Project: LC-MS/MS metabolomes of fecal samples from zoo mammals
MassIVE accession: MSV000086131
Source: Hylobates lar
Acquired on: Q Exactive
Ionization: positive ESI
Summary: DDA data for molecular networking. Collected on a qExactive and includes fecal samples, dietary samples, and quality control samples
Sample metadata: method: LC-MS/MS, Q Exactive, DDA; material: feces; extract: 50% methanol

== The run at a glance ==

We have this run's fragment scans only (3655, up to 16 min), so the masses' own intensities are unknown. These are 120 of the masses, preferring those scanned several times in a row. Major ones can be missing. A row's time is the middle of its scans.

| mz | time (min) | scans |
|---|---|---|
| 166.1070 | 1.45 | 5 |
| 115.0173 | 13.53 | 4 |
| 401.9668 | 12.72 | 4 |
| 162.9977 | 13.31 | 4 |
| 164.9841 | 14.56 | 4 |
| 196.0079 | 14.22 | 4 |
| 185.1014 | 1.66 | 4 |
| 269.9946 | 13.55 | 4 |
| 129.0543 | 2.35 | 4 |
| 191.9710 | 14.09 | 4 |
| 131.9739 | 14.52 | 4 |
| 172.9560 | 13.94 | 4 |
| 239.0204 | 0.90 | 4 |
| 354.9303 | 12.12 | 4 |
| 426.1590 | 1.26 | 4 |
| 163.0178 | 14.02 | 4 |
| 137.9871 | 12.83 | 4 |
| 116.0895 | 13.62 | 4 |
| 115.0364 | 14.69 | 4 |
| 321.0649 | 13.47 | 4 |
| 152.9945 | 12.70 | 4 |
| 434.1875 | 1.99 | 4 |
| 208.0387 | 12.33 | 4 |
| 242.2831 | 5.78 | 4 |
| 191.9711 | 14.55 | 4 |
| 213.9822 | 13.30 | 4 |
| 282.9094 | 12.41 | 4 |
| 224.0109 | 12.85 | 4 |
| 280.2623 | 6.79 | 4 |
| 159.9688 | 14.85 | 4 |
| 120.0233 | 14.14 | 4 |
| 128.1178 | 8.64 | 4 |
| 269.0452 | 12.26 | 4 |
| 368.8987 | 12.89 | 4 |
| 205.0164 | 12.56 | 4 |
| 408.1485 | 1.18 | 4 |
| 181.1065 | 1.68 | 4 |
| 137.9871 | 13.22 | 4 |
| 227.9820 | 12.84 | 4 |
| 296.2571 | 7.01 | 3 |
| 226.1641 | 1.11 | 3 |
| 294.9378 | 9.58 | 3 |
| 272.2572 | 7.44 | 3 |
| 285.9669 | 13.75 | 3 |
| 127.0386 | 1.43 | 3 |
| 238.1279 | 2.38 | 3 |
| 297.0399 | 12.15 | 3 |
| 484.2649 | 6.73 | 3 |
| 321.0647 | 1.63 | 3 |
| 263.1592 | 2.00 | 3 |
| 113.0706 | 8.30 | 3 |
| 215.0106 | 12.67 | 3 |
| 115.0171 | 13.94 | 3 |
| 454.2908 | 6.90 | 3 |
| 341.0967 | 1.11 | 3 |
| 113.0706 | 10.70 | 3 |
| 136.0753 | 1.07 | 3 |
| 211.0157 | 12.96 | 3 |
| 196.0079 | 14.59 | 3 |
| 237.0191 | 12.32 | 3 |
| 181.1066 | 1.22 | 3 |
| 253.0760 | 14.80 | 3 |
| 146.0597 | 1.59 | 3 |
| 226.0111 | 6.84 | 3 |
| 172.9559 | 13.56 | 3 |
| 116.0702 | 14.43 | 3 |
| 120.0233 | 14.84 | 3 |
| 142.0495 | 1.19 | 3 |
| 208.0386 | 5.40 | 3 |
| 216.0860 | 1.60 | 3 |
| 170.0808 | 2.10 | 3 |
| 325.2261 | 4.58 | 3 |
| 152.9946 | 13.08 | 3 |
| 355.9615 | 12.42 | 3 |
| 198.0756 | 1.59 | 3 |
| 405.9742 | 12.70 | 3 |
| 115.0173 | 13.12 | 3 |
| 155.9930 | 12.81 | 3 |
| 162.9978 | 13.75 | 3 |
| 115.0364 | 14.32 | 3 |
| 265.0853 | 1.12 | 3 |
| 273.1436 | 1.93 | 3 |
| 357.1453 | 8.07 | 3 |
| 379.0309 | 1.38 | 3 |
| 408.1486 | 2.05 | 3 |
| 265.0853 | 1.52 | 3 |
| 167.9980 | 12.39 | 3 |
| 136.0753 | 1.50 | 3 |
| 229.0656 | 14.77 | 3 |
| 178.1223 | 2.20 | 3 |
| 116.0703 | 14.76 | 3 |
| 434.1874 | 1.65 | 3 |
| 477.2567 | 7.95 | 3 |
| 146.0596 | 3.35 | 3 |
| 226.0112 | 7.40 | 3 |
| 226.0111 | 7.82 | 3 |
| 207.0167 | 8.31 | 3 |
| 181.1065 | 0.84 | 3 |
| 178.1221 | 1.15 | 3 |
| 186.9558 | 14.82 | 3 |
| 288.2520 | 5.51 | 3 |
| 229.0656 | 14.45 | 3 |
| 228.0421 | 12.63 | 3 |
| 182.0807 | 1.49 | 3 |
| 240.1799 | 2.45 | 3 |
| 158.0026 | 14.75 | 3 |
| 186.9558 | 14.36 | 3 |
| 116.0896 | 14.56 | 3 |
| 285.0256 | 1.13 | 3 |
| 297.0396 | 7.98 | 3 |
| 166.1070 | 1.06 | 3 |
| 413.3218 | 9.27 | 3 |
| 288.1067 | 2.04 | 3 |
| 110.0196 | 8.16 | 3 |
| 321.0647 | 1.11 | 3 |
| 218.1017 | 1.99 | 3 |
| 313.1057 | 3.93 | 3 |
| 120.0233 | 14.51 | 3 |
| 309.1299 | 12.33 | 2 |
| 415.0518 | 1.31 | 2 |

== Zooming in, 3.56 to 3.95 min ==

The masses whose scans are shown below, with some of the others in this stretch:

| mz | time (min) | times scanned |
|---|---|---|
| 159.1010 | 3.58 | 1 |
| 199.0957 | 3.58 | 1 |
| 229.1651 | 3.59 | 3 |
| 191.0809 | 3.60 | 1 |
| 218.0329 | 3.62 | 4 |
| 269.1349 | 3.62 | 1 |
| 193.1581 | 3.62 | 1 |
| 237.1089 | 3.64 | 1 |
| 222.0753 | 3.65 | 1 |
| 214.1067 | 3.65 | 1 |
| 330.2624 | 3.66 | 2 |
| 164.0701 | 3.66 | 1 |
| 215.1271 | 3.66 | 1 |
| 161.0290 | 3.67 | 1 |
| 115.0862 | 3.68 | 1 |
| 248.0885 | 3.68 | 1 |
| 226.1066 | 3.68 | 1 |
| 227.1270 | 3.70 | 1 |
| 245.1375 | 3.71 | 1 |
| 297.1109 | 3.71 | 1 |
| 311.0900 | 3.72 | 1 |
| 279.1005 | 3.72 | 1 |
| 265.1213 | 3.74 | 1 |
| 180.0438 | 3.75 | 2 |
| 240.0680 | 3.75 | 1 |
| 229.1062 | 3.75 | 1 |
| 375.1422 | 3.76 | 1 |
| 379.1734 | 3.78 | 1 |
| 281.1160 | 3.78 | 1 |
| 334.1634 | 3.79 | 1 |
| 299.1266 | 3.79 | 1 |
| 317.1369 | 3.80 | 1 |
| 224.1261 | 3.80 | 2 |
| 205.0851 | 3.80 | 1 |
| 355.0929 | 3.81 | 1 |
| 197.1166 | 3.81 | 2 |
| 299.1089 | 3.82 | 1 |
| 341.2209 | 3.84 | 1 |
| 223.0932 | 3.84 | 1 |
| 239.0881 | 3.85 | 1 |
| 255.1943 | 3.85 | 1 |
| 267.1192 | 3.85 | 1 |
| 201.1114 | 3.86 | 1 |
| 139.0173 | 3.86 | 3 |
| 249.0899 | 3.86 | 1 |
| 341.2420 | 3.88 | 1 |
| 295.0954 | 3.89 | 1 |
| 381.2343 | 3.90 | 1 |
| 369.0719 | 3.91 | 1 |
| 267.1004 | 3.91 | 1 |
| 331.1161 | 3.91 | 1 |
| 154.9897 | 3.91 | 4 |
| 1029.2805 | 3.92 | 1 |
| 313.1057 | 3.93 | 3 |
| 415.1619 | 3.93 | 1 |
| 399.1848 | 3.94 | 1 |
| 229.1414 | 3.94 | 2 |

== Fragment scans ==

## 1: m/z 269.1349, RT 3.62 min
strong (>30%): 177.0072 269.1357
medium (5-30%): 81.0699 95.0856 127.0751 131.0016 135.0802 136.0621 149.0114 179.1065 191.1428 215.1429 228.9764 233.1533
By mass alone: 127.0751 C7H11O2+, 95.0856 C7H11+, 81.0699 C6H9+. No confident formula. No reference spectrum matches.

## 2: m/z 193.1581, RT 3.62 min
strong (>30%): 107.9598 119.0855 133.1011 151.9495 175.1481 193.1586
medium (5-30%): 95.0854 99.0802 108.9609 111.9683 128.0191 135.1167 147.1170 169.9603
The ion is C13H21O+.

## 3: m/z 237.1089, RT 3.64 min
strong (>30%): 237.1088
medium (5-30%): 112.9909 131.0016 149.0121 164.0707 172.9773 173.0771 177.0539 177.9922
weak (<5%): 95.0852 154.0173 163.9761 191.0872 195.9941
The ion is C11H18NaO4+. This ion alone may not settle the call.

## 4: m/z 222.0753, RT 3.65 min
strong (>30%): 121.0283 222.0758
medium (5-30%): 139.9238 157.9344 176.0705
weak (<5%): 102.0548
C11H12NO4+; most likely C11H11NO4 as [M+H]+. No structure assigned. Class: Carboxylic acids and derivatives.
Possible structures for C11H11NO4 [M+H]+ (probability):
Vulnibactin 2, CC1OC(c2ccccc2O)=NC1C(=O)O (0.39)
CC1(C(=O)O)COC(c2ccccc2O)=N1 (0.23)
something else (0.38)
Fragment ions:
222.0758: C11H12NO4+ (precursor)
176.0705: C10H10NO2+ (loss of CH2O2)
121.0283: C7H5O2+

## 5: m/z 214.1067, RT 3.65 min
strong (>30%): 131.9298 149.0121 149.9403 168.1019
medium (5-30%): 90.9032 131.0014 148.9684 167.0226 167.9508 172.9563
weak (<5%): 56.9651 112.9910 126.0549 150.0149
C10H16NO4+; most likely C10H15NO4 as [M+H]+. No structure assigned. Some main peaks are unassigned, so the spectrum may be mixed.

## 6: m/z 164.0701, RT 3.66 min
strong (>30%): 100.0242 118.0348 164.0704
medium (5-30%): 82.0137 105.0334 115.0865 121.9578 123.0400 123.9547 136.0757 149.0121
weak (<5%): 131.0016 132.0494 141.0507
Tentative composition C9H10NO2+. May be an in-source fragment. Some main peaks are unassigned, so the spectrum may be mixed.

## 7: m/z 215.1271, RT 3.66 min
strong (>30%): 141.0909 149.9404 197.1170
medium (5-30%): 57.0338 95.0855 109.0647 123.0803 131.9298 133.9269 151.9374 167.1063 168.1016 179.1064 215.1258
C11H19O4+; most likely C11H18O4 as [M+H]+. No structure assigned.
Fragment ions:
215.1258: C11H19O4+ (precursor)
197.1170: C11H17O3+ (loss of H2O)
179.1064: C11H15O2+ (loss of 2 H2O)
167.1063: C10H15O2+ (loss of CH4O2)
141.0909: C8H13O2+ (loss of C3H6O2)
123.0803: C8H11O+ (loss of C3H8O3)
109.0647: C7H9O+
95.0855: C7H11+
57.0338: C3H5O+

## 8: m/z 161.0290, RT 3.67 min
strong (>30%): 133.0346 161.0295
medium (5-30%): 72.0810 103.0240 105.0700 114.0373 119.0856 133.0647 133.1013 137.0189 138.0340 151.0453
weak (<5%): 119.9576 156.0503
Likely magnesium adduct ion: MgC4H9O5+.

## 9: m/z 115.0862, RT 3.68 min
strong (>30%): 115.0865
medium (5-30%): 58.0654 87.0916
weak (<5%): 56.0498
[M+H]+ of C5H10N2O; best candidate, uncertain: 1,3-Dimethyl-2-imidazolidinone, CN1CCN(C)C1=O.
Possible structures for C5H10N2O [M+H]+ (probability):
1,3-Dimethyl-2-imidazolidinone, CN1CCN(C)C1=O (0.68)
1-methylpiperazin-2-one, CN1CCNCC1=O (0.07)
something else (0.25)
Fragment ions:
115.0865: C5H11N2O+ (precursor)
87.0916: C4H11N2+ (loss of CO)
58.0654: C3H8N+ (loss of C2H3NO)
56.0498: C3H6N+ (loss of C2H5NO)

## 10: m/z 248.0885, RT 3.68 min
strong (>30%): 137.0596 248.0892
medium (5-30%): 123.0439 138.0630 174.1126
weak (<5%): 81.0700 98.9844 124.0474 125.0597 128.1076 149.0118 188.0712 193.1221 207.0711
Tentative composition C11H15NNaO4+.
Fragment ions:
248.0892: C11H15NNaO4+ (precursor)
188.0712: C11H10NO2+
137.0596: C8H9O2+
128.1076: C7H14NO+
125.0597: C7H9O2+
123.0439: C7H7O2+
81.0700: C6H9+

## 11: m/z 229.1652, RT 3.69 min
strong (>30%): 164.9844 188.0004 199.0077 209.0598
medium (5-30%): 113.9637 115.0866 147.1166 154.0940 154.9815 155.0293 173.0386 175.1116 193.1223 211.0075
Tentative composition C10H21N4O2+. This spectrum alone may not be enough to confirm it. Some main peaks are unassigned, so the spectrum may be mixed.

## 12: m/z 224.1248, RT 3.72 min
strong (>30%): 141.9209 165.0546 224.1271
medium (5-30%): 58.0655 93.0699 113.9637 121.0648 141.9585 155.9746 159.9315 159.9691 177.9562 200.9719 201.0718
Tentative composition C12H18NO3+.

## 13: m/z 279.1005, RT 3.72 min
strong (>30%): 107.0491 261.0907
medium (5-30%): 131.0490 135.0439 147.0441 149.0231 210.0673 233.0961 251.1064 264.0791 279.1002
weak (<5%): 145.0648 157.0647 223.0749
The ion is C18H15O3+.
Fragment ions:
279.1002: C18H15O3+ (precursor)
261.0907: C18H13O2+ (loss of H2O)
251.1064: C17H15O2+ (loss of CO)
233.0961: C17H13O+ (loss of CH2O2)
157.0647: C11H9O+
149.0231: C8H5O3+
147.0441: C9H7O2+
135.0439: C8H7O2+
131.0490: C9H7O+
107.0491: C7H7O+

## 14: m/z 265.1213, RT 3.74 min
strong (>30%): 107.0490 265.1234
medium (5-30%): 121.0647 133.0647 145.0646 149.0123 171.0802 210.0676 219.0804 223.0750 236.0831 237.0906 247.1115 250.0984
The ion is C18H17O2+.
Possible structures (probability):
5,6,11,12-tetrahydrochrysene-2,8-diol, Oc1ccc2c(c1)CCC1=C2CCc2cc(O)ccc21 as [M+H]+ (0.06)
3'-methyl-2,2'-spirobi[1,3-dihydroindene]-1',5,5'-triol, CC1c2cc(O)ccc2C(O)C12Cc1ccc(O)cc1C2 as [M+H-H2O]+ (0.04)
something else (0.90)
Fragment ions:
265.1234: C18H17O2+ (precursor)
247.1115: C18H15O+ (loss of H2O)
237.0906: C16H13O2+ (loss of C2H4)
223.0750: C15H11O2+ (loss of C3H6)
219.0804: C16H11O+ (loss of C2H6O)
171.0802: C12H11O+ (loss of C6H6O)
145.0646: C10H9O+
133.0647: C9H9O+
121.0647: C8H9O+
107.0490: C7H7O+

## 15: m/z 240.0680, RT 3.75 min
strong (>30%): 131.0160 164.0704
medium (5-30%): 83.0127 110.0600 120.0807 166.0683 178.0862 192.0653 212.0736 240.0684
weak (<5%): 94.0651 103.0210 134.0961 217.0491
Tentative composition C11H14NO3S+.
Possible structures for C11H13NO3S [M+H]+ (probability):
CSCCC1C(=O)OCc2ccc(C=O)n21 (0.10)
something else (0.90)
Fragment ions:
240.0684: C11H14NO3S+ (precursor)
212.0736: C10H14NO2S+ (loss of CO)
192.0653: C10H10NO3+ (loss of CH4S)
178.0862: C10H12NO2+ (loss of CH2OS)
166.0683: C9H12NS+ (loss of C2H2O3)
164.0704: C9H10NO2+ (loss of C2H4OS)
131.0160: C5H7O2S+
120.0807: C8H10N+
110.0600: C6H8NO+
83.0127: C4H3O2+

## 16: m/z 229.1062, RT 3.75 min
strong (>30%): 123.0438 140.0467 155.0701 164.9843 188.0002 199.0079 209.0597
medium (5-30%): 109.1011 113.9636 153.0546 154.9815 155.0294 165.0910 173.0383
C11H17O5+; most likely C11H16O5 as [M+H]+. No structure assigned. Some main peaks are unassigned, so the spectrum may be mixed.

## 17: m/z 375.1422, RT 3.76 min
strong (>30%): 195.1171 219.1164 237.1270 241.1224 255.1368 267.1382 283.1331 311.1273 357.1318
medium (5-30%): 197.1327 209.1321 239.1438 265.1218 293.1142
C20H23O7+; most likely C20H22O7 as [M+H]+. No structure assigned.
Fragment ions:
357.1318: C20H21O6+ (loss of H2O)
311.1273: C19H19O4+ (loss of CH2O2 + H2O)
283.1331: C18H19O3+ (loss of C2H4O4)
267.1382: C18H19O2+
265.1218: C18H17O2+
255.1368: C17H19O2+
241.1224: C16H17O2+
239.1438: C17H19O+
237.1270: C17H17O+
219.1164: C17H15+
209.1321: C16H17+
197.1327: C15H17+
195.1171: C15H15+

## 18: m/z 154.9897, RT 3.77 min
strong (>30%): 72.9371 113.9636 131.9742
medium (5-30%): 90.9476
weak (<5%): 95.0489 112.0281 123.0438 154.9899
Likely inorganic or metal-containing ion.

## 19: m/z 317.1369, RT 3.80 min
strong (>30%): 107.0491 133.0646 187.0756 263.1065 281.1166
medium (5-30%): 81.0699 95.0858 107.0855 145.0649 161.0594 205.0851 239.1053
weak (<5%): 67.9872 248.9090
The ion is C18H21O5+.
Fragment ions:
281.1166: C18H17O3+ (loss of 2 H2O)
263.1065: C18H15O2+ (loss of 3 H2O)
205.0851: C12H13O3+
187.0756: C12H11O2+
161.0594: C10H9O2+
145.0649: C10H9O+
133.0646: C9H9O+
107.0855: C8H11+
107.0491: C7H7O+
95.0858: C7H11+
81.0699: C6H9+

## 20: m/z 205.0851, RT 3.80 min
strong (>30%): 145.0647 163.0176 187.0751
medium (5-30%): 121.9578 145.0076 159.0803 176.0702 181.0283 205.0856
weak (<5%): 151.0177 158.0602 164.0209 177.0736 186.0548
The ion is C12H13O3+. A better scan would help confirm this.
Fragment ions:
205.0856: C12H13O3+ (precursor)
187.0751: C12H11O2+ (loss of H2O)
159.0803: C11H11O+ (loss of CH2O2)
145.0647: C10H9O+ (loss of C2H4O2)

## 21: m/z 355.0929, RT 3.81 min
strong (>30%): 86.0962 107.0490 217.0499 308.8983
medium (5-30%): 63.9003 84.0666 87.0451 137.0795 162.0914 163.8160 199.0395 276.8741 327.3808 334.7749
By mass alone: 107.0490 C7H7O+, 86.0962 C5H12N+. Often a marker: 86.0962 (leucine or isoleucine immonium); isomers are possible. No confident formula. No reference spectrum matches.

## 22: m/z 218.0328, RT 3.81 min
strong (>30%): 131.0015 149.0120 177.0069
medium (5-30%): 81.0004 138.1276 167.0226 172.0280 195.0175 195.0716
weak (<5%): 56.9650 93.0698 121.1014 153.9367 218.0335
Likely metal adduct ion.

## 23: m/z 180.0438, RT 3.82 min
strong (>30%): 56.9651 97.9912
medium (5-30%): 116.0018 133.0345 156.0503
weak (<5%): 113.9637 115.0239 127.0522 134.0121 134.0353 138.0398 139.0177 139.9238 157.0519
Likely calcium adduct ion: CaC6H10N3O+.

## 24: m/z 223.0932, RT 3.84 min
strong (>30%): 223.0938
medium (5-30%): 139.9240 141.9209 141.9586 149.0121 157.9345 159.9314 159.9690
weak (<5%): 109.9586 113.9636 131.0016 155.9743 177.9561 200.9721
The ion is C10H16NaO4+. This ion alone may not settle the call.

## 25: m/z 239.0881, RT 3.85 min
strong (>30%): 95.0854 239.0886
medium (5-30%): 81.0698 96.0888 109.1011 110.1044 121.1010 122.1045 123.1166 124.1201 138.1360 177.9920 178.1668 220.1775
Tentative composition C10H16NaO5+. This ion alone may not settle the call.

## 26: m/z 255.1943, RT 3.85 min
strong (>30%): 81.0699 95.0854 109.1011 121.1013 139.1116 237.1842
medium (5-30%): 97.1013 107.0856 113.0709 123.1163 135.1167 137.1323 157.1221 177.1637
The ion is C15H27O3+.
Fragment ions:
237.1842: C15H25O2+ (loss of H2O)
177.1637: C13H21+ (loss of C2H6O3)
157.1221: C9H17O2+ (loss of C6H10O)
139.1116: C9H15O+
137.1323: C10H17+
135.1167: C10H15+
123.1163: C9H15+
121.1013: C9H13+
109.1011: C8H13+
107.0856: C8H11+
97.1013: C7H13+
95.0854: C7H11+
81.0699: C6H9+

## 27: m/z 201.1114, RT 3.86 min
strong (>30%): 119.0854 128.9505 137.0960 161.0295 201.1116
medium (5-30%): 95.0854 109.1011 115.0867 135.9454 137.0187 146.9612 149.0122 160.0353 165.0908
C10H17O4+; most likely C10H16O4 as [M+H]+. No structure assigned.
Possible structures (probability):
2-(cyclohexylmethyl)propanedioic acid, O=C(O)C(CC1CCCCC1)C(=O)O as [M+H]+ (0.07)
Hydroxysebacic acid, O=C(O)CCCCCCC(O)CC(=O)O as [M+H-H2O]+ (0.06)
something else (0.87)
Fragment ions:
201.1116: C10H17O4+ (precursor)
165.0908: C10H13O2+ (loss of 2 H2O)
137.0960: C9H13O+ (loss of CH2O2 + H2O)
119.0854: C9H11+
109.1011: C8H13+ (loss of C2H4O4)
95.0854: C7H11+

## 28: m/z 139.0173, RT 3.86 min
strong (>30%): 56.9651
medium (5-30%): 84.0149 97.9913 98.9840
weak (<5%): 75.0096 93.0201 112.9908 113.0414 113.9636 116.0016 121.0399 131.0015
Likely calcium adduct ion: CaC4H7N2O+.

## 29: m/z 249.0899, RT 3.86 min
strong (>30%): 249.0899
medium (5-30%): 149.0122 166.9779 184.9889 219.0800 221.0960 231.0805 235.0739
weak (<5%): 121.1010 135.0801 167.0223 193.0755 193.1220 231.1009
Tentative composition C17H13O2+.
Fragment ions:
249.0899: C17H13O2+ (precursor)
231.0805: C17H11O+ (loss of H2O)
221.0960: C16H13O+ (loss of CO)
219.0800: C16H11O+ (loss of CH2O)

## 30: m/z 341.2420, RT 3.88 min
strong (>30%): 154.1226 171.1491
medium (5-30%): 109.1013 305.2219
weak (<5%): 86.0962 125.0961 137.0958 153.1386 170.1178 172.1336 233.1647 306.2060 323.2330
C18H33N2O4+; most likely C18H32N2O4 as [M+H]+. No structure assigned.
Fragment ions:
305.2219: C18H29N2O2+ (loss of 2 H2O)
171.1491: C9H19N2O+
170.1178: C9H16NO2+
154.1226: C9H16NO+
109.1013: C8H13+
86.0962: C5H12N+

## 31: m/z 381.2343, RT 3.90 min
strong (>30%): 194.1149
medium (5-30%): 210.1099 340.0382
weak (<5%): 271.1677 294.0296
Candidate ion formulas, none certain: C18H34N2NaO5+ 0.09. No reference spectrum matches.

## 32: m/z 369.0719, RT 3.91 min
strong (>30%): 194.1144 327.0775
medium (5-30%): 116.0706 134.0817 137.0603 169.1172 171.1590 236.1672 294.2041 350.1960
Tentative composition C18H18KO6+. This ion alone may not settle the call.

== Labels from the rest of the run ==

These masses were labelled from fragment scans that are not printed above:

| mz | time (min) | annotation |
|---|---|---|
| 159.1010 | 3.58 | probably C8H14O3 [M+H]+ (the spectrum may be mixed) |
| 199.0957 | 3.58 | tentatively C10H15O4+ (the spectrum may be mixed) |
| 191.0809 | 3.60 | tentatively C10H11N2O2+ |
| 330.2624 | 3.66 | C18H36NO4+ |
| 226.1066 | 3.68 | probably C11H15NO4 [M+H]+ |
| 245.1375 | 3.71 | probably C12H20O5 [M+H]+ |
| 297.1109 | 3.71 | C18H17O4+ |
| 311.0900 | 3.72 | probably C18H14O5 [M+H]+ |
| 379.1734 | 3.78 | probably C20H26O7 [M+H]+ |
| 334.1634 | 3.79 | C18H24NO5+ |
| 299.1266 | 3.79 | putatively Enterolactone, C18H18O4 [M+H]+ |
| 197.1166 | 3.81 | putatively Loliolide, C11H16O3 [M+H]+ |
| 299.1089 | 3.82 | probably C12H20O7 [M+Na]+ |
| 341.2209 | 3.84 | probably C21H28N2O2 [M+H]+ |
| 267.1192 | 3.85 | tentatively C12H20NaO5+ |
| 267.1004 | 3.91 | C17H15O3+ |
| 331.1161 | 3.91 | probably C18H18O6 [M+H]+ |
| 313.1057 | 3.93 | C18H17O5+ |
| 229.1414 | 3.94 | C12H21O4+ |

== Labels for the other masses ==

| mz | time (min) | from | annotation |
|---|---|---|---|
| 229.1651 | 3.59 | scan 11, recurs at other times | tentatively C10H21N4O2+ (the spectrum may be mixed) (perhaps background, or a peak's tail) |
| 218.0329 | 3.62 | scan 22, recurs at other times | probably a metal adduct ion (perhaps background, or a peak's tail) |
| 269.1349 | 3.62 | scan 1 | unassigned |
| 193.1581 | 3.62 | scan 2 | probably C13H21O+ |
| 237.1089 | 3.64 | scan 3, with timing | probably [M+Na]+ of the molecule that gives 215.1271 (C11H18O4) |
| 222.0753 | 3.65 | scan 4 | probably C11H11NO4 [M+H]+ |
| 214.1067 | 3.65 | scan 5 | probably C10H15NO4 [M+H]+ (the spectrum may be mixed) |
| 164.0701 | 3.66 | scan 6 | tentatively C9H10NO2+ (the spectrum may be mixed) |
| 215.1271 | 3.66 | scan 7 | probably C11H18O4 [M+H]+ |
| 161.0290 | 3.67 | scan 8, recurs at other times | probably a magnesium adduct ion (perhaps background, or a peak's tail) |
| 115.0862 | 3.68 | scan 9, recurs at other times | tentatively 1,3-Dimethyl-2-imidazolidinone, C5H10N2O [M+H]+ (perhaps background, or a peak's tail) |
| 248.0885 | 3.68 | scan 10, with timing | probably [M+Na]+ of the molecule that gives 226.1066 (C11H15NO4) |
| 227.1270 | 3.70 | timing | probably [M+H-H2O]+ of the molecule that gives 245.1375 (C12H20O5) |
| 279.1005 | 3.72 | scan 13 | C18H15O3+ |
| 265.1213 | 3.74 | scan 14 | C18H17O2+ |
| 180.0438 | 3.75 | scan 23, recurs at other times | probably a calcium adduct ion (perhaps background, or a peak's tail) |
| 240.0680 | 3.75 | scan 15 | tentatively C11H14NO3S+ |
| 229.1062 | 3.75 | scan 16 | probably C11H16O5 [M+H]+ (the spectrum may be mixed) |
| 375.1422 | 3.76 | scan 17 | probably C20H22O7 [M+H]+ |
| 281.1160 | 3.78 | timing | probably [M+H-H2O]+ of the molecule that gives 299.1266 (putatively Enterolactone) |
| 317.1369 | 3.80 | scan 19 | C18H21O5+ |
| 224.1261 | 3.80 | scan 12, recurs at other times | tentatively C12H18NO3+ (perhaps background, or a peak's tail) |
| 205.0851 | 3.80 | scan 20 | probably C12H13O3+ |
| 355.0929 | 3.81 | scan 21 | unassigned |
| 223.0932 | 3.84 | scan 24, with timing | probably [M+Na]+ of the molecule that gives 201.1114 (C10H16O4) |
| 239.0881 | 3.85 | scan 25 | tentatively C10H16NaO5+ |
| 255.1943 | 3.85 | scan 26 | C15H27O3+ |
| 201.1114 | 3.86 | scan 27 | probably C10H16O4 [M+H]+ |
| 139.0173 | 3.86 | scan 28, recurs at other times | probably a calcium adduct ion (perhaps background, or a peak's tail) |
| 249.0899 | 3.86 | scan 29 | tentatively C17H13O2+ |
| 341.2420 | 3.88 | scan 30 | probably C18H32N2O4 [M+H]+ |
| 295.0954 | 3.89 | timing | probably [M+H-2H2O]+ of the molecule that gives 331.1161 (C18H18O6) |
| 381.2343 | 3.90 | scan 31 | unassigned |
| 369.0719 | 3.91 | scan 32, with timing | probably [M+K]+ of the molecule that gives 331.1161 (C18H18O6) |
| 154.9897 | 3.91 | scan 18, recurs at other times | probably an inorganic or metal-containing ion (perhaps background, or a peak's tail) |
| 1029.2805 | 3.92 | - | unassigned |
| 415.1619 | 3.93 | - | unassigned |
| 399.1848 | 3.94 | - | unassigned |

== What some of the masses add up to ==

- At 3.66 min, 2 masses probably come from one molecule, C11H18O4: 215.1271 [M+H]+ and 237.1089 [M+Na]+.
- At 3.68 min, 2 masses probably come from one molecule, C11H15NO4: 226.1066 [M+H]+ and 248.0885 [M+Na]+.
- At 3.71 min, 2 masses probably come from one molecule, C12H20O5: 245.1375 [M+H]+ and 227.1270 [M+H-H2O]+.
- At 3.79 min, 2 masses probably come from one molecule, putatively Enterolactone (C18H18O4): 299.1266 [M+H]+ and 281.1160 [M+H-H2O]+.
- At 3.86 min, 2 masses probably come from one molecule, C10H16O4: 201.1114 [M+H]+ and 223.0932 [M+Na]+.
- At 3.91 min, 3 masses probably come from one molecule, C18H18O6: 331.1161 [M+H]+, 369.0719 [M+K]+ and 295.0954 [M+H-2H2O]+.